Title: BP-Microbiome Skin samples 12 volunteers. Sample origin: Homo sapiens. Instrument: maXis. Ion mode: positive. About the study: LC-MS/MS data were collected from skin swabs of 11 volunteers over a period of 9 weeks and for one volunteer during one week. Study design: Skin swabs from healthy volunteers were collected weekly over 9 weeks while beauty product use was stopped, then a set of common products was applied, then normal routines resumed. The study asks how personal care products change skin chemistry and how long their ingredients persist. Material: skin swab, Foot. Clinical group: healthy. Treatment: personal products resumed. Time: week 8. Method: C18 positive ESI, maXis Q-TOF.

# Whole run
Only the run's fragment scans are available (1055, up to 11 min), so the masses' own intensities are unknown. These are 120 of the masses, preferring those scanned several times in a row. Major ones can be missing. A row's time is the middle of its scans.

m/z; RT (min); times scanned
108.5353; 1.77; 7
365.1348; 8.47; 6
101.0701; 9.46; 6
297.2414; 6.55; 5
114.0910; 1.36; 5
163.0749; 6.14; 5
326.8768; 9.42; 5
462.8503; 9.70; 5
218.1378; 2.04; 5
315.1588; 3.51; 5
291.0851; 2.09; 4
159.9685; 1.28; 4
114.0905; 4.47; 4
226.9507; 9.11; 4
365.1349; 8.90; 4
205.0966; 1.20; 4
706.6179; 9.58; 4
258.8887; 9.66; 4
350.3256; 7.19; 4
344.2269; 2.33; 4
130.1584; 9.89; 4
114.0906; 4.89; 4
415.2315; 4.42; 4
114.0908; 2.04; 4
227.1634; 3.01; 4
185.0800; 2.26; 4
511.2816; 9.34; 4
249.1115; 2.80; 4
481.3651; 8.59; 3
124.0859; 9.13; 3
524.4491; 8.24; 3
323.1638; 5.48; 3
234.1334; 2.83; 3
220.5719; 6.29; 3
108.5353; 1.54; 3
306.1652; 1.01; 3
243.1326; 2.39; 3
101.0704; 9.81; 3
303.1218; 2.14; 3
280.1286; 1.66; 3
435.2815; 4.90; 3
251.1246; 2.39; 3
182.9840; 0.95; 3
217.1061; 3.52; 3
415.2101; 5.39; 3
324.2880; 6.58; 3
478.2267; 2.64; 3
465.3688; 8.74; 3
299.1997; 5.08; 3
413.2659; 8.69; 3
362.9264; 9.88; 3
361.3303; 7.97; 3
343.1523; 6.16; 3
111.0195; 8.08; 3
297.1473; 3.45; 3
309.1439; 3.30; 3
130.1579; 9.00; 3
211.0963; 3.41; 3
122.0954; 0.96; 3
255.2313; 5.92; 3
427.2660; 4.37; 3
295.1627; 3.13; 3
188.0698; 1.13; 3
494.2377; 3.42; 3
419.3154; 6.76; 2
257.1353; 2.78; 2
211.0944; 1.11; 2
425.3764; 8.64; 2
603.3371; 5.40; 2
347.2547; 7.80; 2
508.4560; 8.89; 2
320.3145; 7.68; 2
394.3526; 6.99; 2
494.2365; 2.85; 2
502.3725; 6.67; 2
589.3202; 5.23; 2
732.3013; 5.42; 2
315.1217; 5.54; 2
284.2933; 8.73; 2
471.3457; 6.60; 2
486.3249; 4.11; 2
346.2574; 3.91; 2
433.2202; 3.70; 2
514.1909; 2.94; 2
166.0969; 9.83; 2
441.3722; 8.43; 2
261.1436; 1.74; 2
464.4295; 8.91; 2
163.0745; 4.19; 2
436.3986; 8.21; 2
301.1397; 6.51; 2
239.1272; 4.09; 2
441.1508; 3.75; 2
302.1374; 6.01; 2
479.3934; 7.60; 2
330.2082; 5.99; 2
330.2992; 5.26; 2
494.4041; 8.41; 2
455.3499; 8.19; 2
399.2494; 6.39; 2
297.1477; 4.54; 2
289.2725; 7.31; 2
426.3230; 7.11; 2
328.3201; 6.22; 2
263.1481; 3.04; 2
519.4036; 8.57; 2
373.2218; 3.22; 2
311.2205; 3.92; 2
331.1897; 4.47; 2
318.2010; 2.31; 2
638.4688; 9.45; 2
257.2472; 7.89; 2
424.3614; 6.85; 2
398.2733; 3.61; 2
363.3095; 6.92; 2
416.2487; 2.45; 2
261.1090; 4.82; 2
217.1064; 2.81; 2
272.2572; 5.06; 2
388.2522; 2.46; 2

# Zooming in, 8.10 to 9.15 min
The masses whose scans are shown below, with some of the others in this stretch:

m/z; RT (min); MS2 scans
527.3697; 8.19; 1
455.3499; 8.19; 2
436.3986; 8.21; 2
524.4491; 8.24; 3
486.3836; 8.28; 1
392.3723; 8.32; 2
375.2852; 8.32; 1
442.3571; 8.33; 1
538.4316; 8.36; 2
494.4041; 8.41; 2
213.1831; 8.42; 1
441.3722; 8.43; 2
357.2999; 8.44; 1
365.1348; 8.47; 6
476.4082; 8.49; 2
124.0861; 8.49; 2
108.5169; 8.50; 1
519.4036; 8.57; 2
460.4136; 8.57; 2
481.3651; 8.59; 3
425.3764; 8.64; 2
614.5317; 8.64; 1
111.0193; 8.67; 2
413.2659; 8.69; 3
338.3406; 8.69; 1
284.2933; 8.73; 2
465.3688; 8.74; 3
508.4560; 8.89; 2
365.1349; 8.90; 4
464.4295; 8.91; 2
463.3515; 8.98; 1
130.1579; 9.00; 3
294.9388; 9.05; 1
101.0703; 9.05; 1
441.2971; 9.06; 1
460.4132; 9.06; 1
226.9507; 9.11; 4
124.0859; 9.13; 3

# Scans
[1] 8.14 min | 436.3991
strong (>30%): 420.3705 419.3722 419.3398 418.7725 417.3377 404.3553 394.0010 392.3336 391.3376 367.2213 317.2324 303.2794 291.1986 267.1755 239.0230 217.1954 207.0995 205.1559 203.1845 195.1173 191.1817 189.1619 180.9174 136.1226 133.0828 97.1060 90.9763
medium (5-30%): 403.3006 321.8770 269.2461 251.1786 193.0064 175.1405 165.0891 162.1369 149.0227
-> The ion is C24H54NO5+. A better scan would help confirm this. Some main peaks are unassigned, so the spectrum may be mixed.

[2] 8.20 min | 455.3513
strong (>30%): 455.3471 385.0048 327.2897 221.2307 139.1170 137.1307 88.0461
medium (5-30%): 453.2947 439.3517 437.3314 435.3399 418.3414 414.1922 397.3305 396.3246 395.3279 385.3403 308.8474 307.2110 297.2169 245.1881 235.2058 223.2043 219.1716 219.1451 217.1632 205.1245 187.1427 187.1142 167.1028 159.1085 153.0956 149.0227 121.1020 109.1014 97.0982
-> Ion formula probably C30H47O3+. Some main peaks are unassigned, so the spectrum may be mixed.

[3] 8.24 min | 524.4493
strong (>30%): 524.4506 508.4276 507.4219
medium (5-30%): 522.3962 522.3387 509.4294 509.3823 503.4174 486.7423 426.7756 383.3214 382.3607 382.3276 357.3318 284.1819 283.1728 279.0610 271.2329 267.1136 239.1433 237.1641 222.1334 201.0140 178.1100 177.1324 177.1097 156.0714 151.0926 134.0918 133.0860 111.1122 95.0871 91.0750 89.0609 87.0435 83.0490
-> Ion formula probably C28H62NO7+. A better scan would help confirm this.

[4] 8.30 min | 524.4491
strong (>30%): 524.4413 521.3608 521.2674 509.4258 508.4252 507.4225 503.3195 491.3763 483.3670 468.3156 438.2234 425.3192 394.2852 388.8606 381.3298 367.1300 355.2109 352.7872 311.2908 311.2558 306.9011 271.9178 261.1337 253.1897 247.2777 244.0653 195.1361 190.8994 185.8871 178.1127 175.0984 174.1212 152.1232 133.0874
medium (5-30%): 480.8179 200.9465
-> Ion formula probably C28H62NO7+. A better scan would help confirm this. Some main peaks are unassigned, so the spectrum may be mixed.

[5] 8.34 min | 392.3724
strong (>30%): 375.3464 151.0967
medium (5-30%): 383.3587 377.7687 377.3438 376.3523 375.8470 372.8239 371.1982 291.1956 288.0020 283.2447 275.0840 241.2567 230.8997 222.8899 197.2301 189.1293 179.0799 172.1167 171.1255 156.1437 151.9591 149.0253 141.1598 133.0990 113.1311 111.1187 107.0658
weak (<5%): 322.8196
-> Ion formula probably C22H50NO4+. A better scan would help confirm this. Some main peaks are unassigned, so the spectrum may be mixed.

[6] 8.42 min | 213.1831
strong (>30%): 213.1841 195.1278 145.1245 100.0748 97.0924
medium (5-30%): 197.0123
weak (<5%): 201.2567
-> Ion formula probably C13H25O2+. A better scan would help confirm this. Some main peaks are unassigned, so the spectrum may be mixed.

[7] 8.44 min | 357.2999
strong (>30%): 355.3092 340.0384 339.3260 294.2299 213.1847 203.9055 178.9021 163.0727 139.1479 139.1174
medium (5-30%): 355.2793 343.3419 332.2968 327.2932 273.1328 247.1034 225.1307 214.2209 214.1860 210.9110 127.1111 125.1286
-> Ion formula probably C21H41O4+. Some main peaks are unassigned, so the spectrum may be mixed.

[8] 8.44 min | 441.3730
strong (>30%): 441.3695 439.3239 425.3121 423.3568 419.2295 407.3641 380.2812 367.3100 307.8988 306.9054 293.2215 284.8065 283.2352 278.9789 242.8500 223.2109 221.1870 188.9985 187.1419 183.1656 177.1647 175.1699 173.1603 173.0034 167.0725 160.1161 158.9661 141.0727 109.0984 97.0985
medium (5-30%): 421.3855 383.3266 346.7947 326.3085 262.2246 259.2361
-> Ion formula probably C30H49O2+. Some main peaks are unassigned, so the spectrum may be mixed.

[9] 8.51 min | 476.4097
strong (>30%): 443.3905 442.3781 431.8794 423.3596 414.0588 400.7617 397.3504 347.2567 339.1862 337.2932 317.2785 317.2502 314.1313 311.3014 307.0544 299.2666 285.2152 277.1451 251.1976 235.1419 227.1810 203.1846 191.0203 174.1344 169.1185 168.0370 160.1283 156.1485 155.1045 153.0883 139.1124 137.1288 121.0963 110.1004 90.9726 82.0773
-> Ion formula probably C30H54NO3+. Some main peaks are unassigned, so the spectrum may be mixed.

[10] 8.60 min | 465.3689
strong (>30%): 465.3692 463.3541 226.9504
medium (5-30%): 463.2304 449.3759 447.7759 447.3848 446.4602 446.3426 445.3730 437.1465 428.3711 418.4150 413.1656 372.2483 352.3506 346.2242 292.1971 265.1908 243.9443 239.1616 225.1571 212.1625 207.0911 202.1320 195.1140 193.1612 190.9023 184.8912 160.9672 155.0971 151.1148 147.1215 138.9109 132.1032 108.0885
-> Ion formula probably C30H50NaO2+. Another ion of the same compound would help confirm this. Some main peaks are unassigned, so the spectrum may be mixed.

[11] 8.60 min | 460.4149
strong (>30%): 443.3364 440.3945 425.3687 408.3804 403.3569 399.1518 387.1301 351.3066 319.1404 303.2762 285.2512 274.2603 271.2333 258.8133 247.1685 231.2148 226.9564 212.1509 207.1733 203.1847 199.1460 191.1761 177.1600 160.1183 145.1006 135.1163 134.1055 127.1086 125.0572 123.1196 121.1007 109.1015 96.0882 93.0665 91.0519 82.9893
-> Ion formula probably C30H54NO2+. Some main peaks are unassigned, so the spectrum may be mixed.

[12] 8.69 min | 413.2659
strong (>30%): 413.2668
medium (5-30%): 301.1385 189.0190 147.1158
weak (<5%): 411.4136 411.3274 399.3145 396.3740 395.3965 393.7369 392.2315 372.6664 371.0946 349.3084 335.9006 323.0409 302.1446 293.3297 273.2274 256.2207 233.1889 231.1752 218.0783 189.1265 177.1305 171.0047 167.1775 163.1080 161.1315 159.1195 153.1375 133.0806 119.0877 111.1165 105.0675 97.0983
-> Ion formula probably C24H38NaO4+.

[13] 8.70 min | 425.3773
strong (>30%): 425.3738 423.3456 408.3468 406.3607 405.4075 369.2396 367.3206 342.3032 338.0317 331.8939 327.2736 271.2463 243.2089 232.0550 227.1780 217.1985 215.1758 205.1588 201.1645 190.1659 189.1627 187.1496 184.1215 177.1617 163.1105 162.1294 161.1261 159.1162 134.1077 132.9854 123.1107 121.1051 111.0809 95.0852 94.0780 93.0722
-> The ion is C30H49O+. A better scan would help confirm this. Some main peaks are unassigned, so the spectrum may be mixed.

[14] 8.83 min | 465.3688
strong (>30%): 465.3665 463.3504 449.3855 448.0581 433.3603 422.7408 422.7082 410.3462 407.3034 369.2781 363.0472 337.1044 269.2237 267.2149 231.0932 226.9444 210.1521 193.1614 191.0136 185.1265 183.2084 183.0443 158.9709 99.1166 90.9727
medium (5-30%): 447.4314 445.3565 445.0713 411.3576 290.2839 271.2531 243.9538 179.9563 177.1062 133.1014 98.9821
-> Ion formula probably C30H50NaO2+. Another ion of the same compound would help confirm this. Some main peaks are unassigned, so the spectrum may be mixed.

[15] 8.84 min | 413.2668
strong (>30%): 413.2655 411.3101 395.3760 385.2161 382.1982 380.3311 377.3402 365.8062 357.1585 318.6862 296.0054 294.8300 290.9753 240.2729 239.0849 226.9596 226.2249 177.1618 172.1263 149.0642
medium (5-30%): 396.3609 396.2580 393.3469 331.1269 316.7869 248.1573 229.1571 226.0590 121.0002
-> Ion formula probably C24H38NaO4+. A better scan would help confirm this. Some main peaks are unassigned, so the spectrum may be mixed.

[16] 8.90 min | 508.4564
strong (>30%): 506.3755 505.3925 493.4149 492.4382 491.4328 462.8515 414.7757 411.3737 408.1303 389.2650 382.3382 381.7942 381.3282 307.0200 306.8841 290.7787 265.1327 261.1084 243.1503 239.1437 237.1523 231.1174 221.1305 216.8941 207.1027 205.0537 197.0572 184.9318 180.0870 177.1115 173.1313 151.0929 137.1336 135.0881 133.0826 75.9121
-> The ion is C28H62NO6+. A better scan would help confirm this. Some main peaks are unassigned, so the spectrum may be mixed.

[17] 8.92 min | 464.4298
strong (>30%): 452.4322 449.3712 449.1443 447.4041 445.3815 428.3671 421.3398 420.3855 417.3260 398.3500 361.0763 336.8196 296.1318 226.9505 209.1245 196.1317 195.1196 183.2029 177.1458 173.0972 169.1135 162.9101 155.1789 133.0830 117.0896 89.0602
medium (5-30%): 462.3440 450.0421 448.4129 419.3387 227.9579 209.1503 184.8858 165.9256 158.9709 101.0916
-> Ion formula probably C26H58NO5+. Some main peaks are unassigned, so the spectrum may be mixed.

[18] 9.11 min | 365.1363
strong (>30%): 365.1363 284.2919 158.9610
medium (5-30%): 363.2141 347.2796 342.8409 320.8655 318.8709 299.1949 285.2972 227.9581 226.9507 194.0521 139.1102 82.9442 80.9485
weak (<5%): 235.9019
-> Ion formula probably C20H22NaO5+. The call may need more than this one scan. Some main peaks are unassigned, so the spectrum may be mixed.

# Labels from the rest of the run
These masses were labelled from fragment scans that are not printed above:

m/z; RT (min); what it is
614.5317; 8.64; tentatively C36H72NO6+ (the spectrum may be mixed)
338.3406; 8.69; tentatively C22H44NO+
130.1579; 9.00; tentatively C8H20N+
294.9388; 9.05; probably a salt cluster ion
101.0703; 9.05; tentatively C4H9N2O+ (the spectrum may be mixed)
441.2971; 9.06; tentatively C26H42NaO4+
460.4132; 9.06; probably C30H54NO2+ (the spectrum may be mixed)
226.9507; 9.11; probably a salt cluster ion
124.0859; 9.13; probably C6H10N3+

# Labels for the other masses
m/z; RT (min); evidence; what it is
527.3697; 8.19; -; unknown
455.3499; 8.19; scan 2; tentatively C30H47O3+ (the spectrum may be mixed)
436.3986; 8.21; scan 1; probably C24H54NO5+ (the spectrum may be mixed)
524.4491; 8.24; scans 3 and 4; tentatively C28H62NO7+
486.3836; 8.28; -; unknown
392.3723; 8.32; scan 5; tentatively C22H50NO4+ (the spectrum may be mixed)
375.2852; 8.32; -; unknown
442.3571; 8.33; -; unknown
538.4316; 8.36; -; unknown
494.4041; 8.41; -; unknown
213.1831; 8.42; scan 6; tentatively C13H25O2+ (the spectrum may be mixed)
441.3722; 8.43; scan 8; tentatively C30H49O2+ (the spectrum may be mixed)
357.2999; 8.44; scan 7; tentatively C21H41O4+ (the spectrum may be mixed)
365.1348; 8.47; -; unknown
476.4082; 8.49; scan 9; tentatively C30H54NO3+ (the spectrum may be mixed)
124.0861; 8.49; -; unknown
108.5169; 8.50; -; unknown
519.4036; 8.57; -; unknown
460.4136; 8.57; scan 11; tentatively C30H54NO2+ (the spectrum may be mixed)
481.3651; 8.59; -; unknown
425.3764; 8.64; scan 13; probably C30H49O+ (the spectrum may be mixed)
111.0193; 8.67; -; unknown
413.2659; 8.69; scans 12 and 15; tentatively C24H38NaO4+
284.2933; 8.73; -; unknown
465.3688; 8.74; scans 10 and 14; tentatively C30H50NaO2+ (the spectrum may be mixed)
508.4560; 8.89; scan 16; probably C28H62NO6+ (the spectrum may be mixed)
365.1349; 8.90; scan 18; tentatively C20H22NaO5+ (the spectrum may be mixed)
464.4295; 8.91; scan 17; tentatively C26H58NO5+ (the spectrum may be mixed)
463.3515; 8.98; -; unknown